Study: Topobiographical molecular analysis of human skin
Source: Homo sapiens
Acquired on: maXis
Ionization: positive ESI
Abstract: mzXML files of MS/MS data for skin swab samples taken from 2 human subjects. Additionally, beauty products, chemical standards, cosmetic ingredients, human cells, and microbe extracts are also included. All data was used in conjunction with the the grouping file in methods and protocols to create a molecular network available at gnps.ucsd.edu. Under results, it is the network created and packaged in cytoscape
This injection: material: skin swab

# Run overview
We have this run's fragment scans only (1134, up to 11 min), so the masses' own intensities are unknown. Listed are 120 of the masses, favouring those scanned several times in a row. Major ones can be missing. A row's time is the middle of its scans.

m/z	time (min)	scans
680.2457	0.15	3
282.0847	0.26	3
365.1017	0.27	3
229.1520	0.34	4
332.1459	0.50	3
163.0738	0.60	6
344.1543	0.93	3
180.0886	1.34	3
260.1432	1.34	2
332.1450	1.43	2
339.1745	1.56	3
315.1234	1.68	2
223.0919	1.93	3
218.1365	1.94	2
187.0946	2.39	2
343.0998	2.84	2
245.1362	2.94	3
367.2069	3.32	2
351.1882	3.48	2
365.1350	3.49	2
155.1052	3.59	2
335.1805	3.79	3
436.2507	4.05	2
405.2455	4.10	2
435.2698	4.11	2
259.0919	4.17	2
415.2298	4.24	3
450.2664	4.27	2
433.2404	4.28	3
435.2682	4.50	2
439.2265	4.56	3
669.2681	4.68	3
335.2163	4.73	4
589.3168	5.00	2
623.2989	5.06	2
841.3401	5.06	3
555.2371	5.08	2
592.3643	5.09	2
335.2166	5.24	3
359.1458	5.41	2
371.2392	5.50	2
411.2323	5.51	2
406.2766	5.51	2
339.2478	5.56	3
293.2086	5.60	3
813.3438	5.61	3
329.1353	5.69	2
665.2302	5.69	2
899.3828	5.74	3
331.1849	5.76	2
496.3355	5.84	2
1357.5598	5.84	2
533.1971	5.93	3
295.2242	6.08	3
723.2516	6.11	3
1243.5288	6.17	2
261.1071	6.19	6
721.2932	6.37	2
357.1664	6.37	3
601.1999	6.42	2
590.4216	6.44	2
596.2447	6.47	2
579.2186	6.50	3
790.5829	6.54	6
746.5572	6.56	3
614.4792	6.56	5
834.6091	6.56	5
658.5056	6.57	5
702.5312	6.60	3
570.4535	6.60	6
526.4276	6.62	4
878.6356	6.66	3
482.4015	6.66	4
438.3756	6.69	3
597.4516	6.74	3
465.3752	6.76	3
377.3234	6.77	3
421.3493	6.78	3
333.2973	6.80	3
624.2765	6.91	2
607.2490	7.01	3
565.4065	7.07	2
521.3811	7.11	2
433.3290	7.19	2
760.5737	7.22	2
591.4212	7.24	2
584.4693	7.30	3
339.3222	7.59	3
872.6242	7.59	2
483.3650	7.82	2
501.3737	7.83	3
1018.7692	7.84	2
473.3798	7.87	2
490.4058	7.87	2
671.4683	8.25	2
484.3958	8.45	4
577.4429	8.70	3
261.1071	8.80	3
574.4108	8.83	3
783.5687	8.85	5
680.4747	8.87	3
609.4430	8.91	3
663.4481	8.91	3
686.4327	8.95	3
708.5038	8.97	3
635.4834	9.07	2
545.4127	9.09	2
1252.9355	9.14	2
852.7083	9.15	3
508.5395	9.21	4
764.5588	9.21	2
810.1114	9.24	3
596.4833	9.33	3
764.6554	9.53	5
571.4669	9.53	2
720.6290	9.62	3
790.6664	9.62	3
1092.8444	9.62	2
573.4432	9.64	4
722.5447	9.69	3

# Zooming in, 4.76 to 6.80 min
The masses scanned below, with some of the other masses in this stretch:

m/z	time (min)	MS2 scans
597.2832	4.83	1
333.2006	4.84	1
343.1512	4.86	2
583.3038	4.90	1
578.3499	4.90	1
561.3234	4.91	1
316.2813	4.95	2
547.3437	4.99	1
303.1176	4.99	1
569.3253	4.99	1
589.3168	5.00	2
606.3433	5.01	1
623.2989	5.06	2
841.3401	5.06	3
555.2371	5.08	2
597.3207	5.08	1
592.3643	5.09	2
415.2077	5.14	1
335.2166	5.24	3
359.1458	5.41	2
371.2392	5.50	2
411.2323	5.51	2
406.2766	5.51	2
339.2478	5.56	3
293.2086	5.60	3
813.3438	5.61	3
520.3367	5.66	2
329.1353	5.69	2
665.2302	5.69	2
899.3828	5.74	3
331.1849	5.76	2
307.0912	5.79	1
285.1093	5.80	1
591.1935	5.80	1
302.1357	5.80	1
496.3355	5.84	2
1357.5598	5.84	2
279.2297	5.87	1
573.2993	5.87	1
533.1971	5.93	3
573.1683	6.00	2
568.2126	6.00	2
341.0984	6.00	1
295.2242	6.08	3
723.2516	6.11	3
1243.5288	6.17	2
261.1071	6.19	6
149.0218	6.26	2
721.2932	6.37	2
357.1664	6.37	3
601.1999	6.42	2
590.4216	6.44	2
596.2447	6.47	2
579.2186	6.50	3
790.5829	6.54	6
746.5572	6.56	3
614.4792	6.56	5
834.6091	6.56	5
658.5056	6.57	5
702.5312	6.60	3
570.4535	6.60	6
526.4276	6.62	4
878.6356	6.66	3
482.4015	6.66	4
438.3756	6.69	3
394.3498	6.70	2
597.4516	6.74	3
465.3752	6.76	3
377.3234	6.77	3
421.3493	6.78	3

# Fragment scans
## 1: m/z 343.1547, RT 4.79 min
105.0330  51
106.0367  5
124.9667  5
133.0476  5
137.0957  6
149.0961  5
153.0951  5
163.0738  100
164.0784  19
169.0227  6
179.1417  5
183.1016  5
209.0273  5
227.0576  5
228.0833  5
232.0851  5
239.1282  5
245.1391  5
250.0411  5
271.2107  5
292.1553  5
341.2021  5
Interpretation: [M+H]+ of C20H22O5; probably Di(propylene glycol) dibenzoate, CC(COCC(C)OC(=O)c1ccccc1)OC(=O)c1ccccc1 or a near isomer.
Annotated peaks: 105.0330 = C7H5O+; 133.0476 = C5H9O4+; 137.0957 = C9H13O+; 149.0961 = C10H13O+; 163.0738 = C10H11O2+; 179.1417 = C12H19O+; 183.1016 = C10H15O3+; 239.1282 = C13H19O4+
Chance of each structure for C20H22O5 [M+H]+: Di(propylene glycol) dibenzoate, CC(COCC(C)OC(=O)c1ccccc1)OC(=O)c1ccccc1 (0.43); 3-(3-benzoyloxypropoxy)propyl benzoate, O=C(OCCCOCCCOC(=O)c1ccccc1)c1ccccc1 (0.08); 2-(2-benzoyloxypropoxy)propyl benzoate, CC(COC(=O)c1ccccc1)OCC(C)OC(=O)c1ccccc1 (0.07); other (0.42)

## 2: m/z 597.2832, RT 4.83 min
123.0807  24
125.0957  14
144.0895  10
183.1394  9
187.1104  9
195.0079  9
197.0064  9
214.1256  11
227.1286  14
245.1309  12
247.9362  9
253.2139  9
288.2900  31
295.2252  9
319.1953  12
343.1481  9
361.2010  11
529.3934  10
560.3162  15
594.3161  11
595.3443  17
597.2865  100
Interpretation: Tentative composition C28H46NaO12+. This ion alone may not settle the call.
Annotated peaks: 123.0807 = C8H11O+; 125.0957 = C8H13O+; 227.1286 = C12H19O4+; 343.1481 = C18H24NaO5+; 361.2010 = C21H29O5+; 597.2865 = C28H46NaO12+ precursor

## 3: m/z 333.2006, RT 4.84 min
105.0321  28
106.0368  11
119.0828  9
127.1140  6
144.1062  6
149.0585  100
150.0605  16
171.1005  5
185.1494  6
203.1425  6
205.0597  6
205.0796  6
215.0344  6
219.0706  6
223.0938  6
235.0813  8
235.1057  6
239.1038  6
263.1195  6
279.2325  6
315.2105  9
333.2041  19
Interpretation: Tentative composition C18H30NaO4+. This ion alone may not settle the call.
Annotated peaks: 149.0585 = C9H9O2+; 171.1005 = C9H15O3+; 203.1425 = C14H19O+; 333.2041 = C18H30NaO4+ precursor

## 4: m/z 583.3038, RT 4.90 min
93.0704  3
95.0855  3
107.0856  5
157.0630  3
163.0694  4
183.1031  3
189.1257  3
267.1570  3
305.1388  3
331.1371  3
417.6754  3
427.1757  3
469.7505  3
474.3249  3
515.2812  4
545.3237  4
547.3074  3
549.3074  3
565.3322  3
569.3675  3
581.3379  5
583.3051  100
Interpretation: Tentative composition C28H48NaO11+.
Annotated peaks: 93.0704 = C7H9+; 95.0855 = C7H11+; 107.0856 = C8H11+; 305.1388 = C17H21O5+; 583.3051 = C28H48NaO11+ precursor

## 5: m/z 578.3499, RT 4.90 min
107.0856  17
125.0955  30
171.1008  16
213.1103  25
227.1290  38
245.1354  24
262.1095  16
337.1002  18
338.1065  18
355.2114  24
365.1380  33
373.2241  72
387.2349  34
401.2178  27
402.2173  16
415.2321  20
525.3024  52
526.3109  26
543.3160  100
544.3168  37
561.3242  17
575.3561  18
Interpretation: Tentative composition C28H52NO11+. This scan alone may not settle the call.
Annotated peaks: 107.0856 = C8H11+; 125.0955 = C8H13O+; 171.1008 = C9H15O3+; 213.1103 = C11H17O4+; 245.1354 = C12H21O5+; 338.1065 = C12H20NO10+; 355.2114 = C19H31O6+; 365.1380 = C15H25O10+; 373.2241 = C19H33O7+; 387.2349 = C20H35O7+; 401.2178 = C20H33O8+; 415.2321 = C21H35O8+; 525.3024 = C28H45O9+ loss of 2 H2O + NH3; 543.3160 = C28H47O10+ loss of H2O + NH3; 561.3242 = C28H49O11+ loss of NH3

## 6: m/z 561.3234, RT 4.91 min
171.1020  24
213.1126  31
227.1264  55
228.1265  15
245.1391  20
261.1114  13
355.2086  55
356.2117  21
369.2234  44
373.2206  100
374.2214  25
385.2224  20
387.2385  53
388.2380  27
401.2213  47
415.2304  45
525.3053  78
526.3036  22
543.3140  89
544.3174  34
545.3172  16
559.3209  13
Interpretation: Tentative composition C28H49O11+.
Annotated peaks: 171.1020 = C9H15O3+; 213.1126 = C11H17O4+; 227.1264 = C12H19O4+; 245.1391 = C12H21O5+; 261.1114 = C15H17O4+; 355.2086 = C19H31O6+; 369.2234 = C20H33O6+; 373.2206 = C19H33O7+; 385.2224 = C20H33O7+; 387.2385 = C20H35O7+; 415.2304 = C21H35O8+; 525.3053 = C28H45O9+ loss of 2 H2O; 543.3140 = C28H47O10+ loss of H2O

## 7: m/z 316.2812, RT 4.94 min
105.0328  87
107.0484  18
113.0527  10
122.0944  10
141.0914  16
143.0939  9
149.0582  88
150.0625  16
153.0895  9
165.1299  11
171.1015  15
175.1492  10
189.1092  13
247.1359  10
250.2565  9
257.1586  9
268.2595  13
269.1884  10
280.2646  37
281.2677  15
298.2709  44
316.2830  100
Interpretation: Tentative composition C18H38NO3+. This scan alone may not settle the call.

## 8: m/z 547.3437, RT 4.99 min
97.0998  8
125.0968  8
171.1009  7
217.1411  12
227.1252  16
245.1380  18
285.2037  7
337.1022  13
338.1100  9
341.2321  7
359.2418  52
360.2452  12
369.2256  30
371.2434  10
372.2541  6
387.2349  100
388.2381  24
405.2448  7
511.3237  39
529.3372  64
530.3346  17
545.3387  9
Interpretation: Tentative composition C28H51O10+.
Annotated peaks: 97.0998 = C7H13+; 125.0968 = C8H13O+; 171.1009 = C9H15O3+; 217.1411 = C11H21O4+; 227.1252 = C12H19O4+; 245.1380 = C12H21O5+; 285.2037 = C16H29O4+; 341.2321 = C19H33O5+; 359.2418 = C19H35O6+; 369.2256 = C20H33O6+; 371.2434 = C20H35O6+; 387.2349 = C20H35O7+; 405.2448 = C20H37O8+; 511.3237 = C28H47O8+ loss of 2 H2O; 529.3372 = C28H49O9+ loss of H2O

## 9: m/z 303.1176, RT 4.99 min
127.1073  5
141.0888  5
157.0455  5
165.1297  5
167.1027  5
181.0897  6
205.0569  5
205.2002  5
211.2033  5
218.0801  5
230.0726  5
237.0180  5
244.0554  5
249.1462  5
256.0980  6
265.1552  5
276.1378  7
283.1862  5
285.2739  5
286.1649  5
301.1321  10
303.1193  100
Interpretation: Tentative composition C15H20NaO5+. This ion alone may not settle the call.

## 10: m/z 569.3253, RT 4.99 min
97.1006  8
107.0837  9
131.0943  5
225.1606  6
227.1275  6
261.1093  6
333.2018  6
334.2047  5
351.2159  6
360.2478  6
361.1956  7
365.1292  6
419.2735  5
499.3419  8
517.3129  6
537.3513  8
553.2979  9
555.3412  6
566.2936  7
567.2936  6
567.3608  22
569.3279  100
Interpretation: Tentative composition C28H50NaO10+. This ion alone may not settle the call.
Annotated peaks: 97.1006 = C7H13+; 227.1275 = C12H19O4+; 333.2018 = C18H30NaO4+; 361.1956 = C19H30NaO5+; 553.2979 = C27H46NaO10+ loss of CH4; 569.3279 = C28H50NaO10+ precursor

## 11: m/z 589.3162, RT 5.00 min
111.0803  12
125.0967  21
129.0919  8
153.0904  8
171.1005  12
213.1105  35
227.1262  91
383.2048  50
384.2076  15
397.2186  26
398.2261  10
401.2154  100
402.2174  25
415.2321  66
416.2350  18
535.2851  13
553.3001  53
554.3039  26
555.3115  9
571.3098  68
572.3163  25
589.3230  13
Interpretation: Tentative composition C29H49O12+.
Annotated peaks: 111.0803 = C7H11O+; 125.0967 = C8H13O+; 129.0919 = C7H13O2+; 153.0904 = C9H13O2+; 171.1005 = C9H15O3+; 213.1105 = C11H17O4+; 227.1262 = C12H19O4+; 383.2048 = C20H31O7+; 397.2186 = C21H33O7+; 401.2154 = C20H33O8+; 415.2321 = C21H35O8+; 535.2851 = C29H43O9+ loss of 3 H2O; 553.3001 = C29H45O10+ loss of 2 H2O; 571.3098 = C29H47O11+ loss of H2O

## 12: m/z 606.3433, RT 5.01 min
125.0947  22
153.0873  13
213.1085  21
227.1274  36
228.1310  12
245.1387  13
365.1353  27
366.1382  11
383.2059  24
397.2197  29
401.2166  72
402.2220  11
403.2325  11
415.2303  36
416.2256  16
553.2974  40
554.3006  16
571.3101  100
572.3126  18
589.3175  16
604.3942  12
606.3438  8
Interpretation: Tentative composition C29H52NO12+.
Annotated peaks: 125.0947 = C8H13O+; 213.1085 = C11H17O4+; 227.1274 = C12H19O4+; 245.1387 = C12H21O5+; 383.2059 = C20H31O7+; 397.2197 = C21H33O7+; 401.2166 = C20H33O8+; 403.2325 = C20H35O8+; 415.2303 = C21H35O8+; 416.2256 = C20H34NO8+; 553.2974 = C29H45O10+ loss of 2 H2O + NH3; 571.3101 = C29H47O11+ loss of H2O + NH3; 589.3175 = C29H49O12+ loss of NH3; 606.3438 = C29H52NO12+ precursor

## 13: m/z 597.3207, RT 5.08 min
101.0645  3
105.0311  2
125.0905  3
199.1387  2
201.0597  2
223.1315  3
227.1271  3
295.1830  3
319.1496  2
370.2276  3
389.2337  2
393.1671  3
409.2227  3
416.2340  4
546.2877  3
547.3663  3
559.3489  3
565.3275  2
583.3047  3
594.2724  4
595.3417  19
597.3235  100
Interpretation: Composition C29H50NaO11+; not identified further. This ion alone may not settle the call.

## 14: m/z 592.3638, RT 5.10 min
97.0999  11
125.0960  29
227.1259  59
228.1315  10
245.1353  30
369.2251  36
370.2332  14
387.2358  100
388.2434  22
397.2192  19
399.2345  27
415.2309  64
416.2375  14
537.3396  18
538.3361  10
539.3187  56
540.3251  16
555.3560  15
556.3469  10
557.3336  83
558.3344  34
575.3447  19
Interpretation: Tentative composition C29H54NO11+.
Annotated peaks: 97.0999 = C7H13+; 125.0960 = C8H13O+; 227.1259 = C12H19O4+; 245.1353 = C12H21O5+; 369.2251 = C20H33O6+; 387.2358 = C20H35O7+; 399.2345 = C21H35O7+; 415.2309 = C21H35O8+; 538.3361 = C29H48NO8+ loss of 3 H2O; 539.3187 = C29H47O9+ loss of 2 H2O + NH3; 556.3469 = C29H50NO9+ loss of 2 H2O; 557.3336 = C29H49O10+ loss of H2O + NH3; 575.3447 = C29H51O11+ loss of NH3

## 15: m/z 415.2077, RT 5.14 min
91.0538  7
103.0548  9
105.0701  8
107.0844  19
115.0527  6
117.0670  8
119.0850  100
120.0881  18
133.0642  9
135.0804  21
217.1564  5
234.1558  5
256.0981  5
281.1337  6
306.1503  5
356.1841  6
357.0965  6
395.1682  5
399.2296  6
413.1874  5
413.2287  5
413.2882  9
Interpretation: Tentatively CC(=O)OCC(=CC(=O)O)CCC1C(C=O)=CC(O)C2C(C)(C)CCCC12C or a related isomer (C22H32O6, [M+Na]+).
Annotated peaks: 91.0538 = C7H7+; 103.0548 = C8H7+; 105.0701 = C8H9+; 107.0844 = C8H11+; 119.0850 = C9H11+; 133.0642 = C9H9O+; 135.0804 = C9H11O+
Chance of each structure for C22H32O6 [M+Na]+: CC(=O)OCC(=CC(=O)O)CCC1C(C=O)=CC(O)C2C(C)(C)CCCC12C (0.43); other (0.57)

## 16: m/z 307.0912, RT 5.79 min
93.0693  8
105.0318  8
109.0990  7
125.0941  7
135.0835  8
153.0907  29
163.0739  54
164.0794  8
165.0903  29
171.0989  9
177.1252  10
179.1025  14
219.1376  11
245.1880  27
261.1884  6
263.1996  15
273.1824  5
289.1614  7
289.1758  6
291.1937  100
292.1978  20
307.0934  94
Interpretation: Tentative composition C17H16NaO4+.

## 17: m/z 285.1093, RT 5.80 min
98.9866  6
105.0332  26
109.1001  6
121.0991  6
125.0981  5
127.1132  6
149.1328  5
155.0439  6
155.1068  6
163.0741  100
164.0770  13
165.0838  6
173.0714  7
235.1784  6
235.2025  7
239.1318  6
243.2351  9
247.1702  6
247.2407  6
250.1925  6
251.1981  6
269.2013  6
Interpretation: Ion C17H17O4+, likely [M+H]+ of C17H16O4; structure open. Class: Benzene and substituted derivatives.
Annotated peaks: 105.0332 = C7H5O+; 121.0991 = C9H13+; 163.0741 = C10H11O2+
Chance of each structure for C17H16O4 [M+H]+: CC(COC(=O)c1ccccc1)OC(=O)c1ccccc1 (0.47); 3-benzoyloxypropyl benzoate, O=C(OCCCOC(=O)c1ccccc1)c1ccccc1 (0.15); other (0.38)

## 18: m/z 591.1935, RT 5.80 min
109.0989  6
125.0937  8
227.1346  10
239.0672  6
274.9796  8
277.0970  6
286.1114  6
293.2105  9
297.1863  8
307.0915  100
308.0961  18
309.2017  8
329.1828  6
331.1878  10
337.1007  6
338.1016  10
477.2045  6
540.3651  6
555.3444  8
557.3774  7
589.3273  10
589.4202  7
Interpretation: Appears at about the same time as scan 17, and together they fit one molecule, C17H16O4, as [M+H]+ there and [2M+Na]+ here. So this ion is probably C34H32NaO8+.
Annotated peaks: 329.1828 = C22H26NaO+

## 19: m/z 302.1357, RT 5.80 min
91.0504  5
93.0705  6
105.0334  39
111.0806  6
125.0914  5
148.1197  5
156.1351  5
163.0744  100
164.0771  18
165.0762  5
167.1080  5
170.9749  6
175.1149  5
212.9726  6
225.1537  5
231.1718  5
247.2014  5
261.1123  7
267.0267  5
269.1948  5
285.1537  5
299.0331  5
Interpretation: Comes out with scan 17, and the two masses fit one molecule, C17H16O4, as [M+H]+ there and [M+NH4]+ here. That would make the ion C17H20NO4+.
Annotated peaks: 93.0705 = C7H9+; 105.0334 = C7H5O+; 111.0806 = C7H11O+; 163.0744 = C10H11O2+; 261.1123 = C15H17O4+ loss of C2H3N

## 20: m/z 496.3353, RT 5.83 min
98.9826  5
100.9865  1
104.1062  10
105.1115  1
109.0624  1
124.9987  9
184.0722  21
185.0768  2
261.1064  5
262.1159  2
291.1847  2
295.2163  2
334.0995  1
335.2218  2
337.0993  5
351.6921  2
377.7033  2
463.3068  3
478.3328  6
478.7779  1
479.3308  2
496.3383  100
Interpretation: Tentative composition C24H51NO7P+.
Annotated peaks: 98.9826 = H4O4P+; 104.1062 = C5H14NO+; 109.0624 = C7H9O+; 124.9987 = C2H6O4P+; 184.0722 = C5H15NO4P+; 261.1064 = C8H22O7P+; 262.1159 = C11H21NO4P+; 496.3383 = C24H51NO7P+ precursor

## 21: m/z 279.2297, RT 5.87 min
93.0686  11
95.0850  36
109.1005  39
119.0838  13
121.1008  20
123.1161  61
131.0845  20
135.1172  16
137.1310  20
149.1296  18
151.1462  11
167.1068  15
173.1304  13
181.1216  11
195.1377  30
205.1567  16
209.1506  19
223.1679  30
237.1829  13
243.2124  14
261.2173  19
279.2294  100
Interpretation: Composition C18H31O2+; not identified further.
Annotated peaks: 93.0686 = C7H9+; 95.0850 = C7H11+; 109.1005 = C8H13+; 119.0838 = C9H11+; 121.1008 = C9H13+; 123.1161 = C9H15+; 131.0845 = C10H11+; 135.1172 = C10H15+; 137.1310 = C10H17+; 151.1462 = C11H19+; 167.1068 = C10H15O2+; 181.1216 = C11H17O2+ loss of C7H14; 195.1377 = C12H19O2+ loss of C6H12; 205.1567 = C14H21O+ loss of C4H10O; 209.1506 = C13H21O2+ loss of C5H10; 223.1679 = C14H23O2+ loss of C4H8; 237.1829 = C15H25O2+ loss of C3H6; 261.2173 = C18H29O+ loss of H2O; 279.2294 = C18H31O2+ precursor

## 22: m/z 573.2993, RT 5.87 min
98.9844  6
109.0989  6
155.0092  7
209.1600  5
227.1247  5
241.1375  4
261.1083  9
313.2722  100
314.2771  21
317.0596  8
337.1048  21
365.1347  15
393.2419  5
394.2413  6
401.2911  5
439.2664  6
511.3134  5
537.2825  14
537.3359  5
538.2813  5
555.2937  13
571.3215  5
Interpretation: A weak lead: LPI 16:0, C25H49O12P, [M+H]+.
Annotated peaks: 98.9844 = H4O4P+; 109.0989 = C8H13+; 155.0092 = C3H8O5P+; 227.1247 = C12H19O4+; 313.2722 = C19H37O3+; 317.0596 = C9H18O10P+; 393.2419 = C19H38O6P+; 401.2911 = C22H41O6+; 439.2664 = C24H39O7+; 537.2825 = C25H46O10P+ loss of 2 H2O; 555.2937 = C25H48O11P+ loss of H2O

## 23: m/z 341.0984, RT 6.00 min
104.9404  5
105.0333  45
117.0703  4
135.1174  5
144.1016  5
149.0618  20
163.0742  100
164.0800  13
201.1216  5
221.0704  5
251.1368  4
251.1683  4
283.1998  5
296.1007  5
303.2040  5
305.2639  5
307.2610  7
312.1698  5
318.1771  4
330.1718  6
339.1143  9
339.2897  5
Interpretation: Tentative composition C19H17O6+. This scan alone may not settle the call.
Annotated peaks: 105.0333 = C7H5O+; 117.0703 = C9H9+; 163.0742 = C10H11O2+

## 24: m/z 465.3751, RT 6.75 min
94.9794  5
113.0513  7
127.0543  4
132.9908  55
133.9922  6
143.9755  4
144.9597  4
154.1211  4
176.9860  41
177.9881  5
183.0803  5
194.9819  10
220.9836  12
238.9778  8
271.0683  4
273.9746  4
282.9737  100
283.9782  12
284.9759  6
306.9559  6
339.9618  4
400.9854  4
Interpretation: Composition C25H53O7+; not identified further. This scan alone may not settle the call. Much of the strong signal is not assigned to this ion.

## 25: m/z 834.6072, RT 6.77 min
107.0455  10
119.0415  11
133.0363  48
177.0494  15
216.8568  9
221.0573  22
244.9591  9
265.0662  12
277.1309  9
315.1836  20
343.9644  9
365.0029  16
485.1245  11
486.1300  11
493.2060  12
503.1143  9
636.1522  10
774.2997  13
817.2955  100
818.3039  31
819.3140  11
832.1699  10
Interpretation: Tentative composition C41H88NO15+. This scan alone may not settle the call.

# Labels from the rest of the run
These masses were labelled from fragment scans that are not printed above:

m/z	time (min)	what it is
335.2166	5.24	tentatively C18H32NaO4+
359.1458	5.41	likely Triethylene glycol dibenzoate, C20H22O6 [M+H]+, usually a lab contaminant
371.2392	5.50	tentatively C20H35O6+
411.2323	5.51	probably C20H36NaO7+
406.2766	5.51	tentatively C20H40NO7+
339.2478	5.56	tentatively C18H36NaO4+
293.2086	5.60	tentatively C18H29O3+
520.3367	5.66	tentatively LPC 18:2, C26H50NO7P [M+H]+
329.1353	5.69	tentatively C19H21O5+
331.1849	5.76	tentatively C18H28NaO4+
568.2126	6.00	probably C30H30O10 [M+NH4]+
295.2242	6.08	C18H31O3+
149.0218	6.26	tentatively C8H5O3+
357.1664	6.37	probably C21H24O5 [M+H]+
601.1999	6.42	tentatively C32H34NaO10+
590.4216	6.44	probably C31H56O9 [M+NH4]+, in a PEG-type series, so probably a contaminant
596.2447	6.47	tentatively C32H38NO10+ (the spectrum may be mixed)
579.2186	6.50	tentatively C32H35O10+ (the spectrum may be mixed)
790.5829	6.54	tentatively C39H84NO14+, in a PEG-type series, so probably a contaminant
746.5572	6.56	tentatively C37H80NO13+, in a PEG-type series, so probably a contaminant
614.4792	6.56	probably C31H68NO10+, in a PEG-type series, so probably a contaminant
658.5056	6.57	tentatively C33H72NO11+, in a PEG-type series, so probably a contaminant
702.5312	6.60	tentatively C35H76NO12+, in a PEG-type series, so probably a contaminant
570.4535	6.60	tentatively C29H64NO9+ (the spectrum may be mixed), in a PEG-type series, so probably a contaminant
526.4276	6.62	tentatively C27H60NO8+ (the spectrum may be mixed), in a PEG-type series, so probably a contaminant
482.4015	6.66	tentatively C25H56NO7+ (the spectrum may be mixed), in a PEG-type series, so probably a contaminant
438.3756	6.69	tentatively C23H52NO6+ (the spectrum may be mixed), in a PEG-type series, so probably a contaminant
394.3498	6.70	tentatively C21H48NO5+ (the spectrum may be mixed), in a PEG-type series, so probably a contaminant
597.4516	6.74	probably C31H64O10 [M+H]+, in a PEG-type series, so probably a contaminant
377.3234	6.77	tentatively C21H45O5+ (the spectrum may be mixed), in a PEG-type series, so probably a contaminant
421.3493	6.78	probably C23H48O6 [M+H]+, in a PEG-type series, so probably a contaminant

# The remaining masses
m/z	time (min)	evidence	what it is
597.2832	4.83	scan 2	tentatively C28H46NaO12+
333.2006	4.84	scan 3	tentatively C18H30NaO4+
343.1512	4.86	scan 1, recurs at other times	likely Di(propylene glycol) dibenzoate or an isomer, C20H22O5 [M+H]+, usually a lab contaminant (perhaps background, or a peak's tail)
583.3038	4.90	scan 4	tentatively C28H48NaO11+
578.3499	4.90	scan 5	tentatively C28H52NO11+
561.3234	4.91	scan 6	tentatively C28H49O11+
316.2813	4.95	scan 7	tentatively C18H38NO3+
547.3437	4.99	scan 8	tentatively C28H51O10+
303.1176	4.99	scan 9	tentatively C15H20NaO5+
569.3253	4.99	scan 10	tentatively C28H50NaO10+
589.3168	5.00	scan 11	tentatively C29H49O12+
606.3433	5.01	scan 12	tentatively C29H52NO12+
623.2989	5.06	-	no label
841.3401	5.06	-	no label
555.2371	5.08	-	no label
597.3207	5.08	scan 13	probably C29H50NaO11+
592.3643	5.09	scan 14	tentatively C29H54NO11+
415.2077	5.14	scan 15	tentatively CC(=O)OCC(=CC(=O)O)CCC1C(C=O)=CC(O)C2C(C)(C)CCCC12C or an isomer, C22H32O6 [M+Na]+
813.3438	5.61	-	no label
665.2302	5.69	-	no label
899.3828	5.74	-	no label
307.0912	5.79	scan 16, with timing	probably [M+Na]+ of the molecule that gives 285.1093 (C17H16O4)
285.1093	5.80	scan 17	probably C17H16O4 [M+H]+
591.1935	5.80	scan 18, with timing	probably [2M+Na]+ of the molecule that gives 285.1093 (C17H16O4)
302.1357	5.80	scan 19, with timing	probably [M+NH4]+ of the molecule that gives 285.1093 (C17H16O4)
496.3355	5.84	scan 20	tentatively C24H51NO7P+
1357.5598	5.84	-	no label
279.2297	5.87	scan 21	C18H31O2+
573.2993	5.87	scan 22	tentatively LPI 16:0, C25H49O12P [M+H]+
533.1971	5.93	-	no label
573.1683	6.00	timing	probably [M+Na]+ of the molecule that gives 568.2126 (C30H30O10)
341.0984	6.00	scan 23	tentatively C19H17O6+
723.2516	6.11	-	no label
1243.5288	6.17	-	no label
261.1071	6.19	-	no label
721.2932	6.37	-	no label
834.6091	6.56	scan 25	tentatively C41H88NO15+, in a PEG-type series, so probably a contaminant
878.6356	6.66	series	probably an ethoxylated polymer, in a series 44.026 Da apart in neutral mass
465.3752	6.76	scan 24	probably C25H53O7+ (the spectrum may be mixed), in a PEG-type series, so probably a contaminant

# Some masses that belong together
- At 5.80 min, 4 masses probably come from one molecule, C17H16O4: 285.1093 [M+H]+, 307.0912 [M+Na]+, 302.1357 [M+NH4]+ and 591.1935 [2M+Na]+.
- At 6.00 min, 2 masses probably come from one molecule, C30H30O10: 568.2126 [M+NH4]+ and 573.1683 [M+Na]+.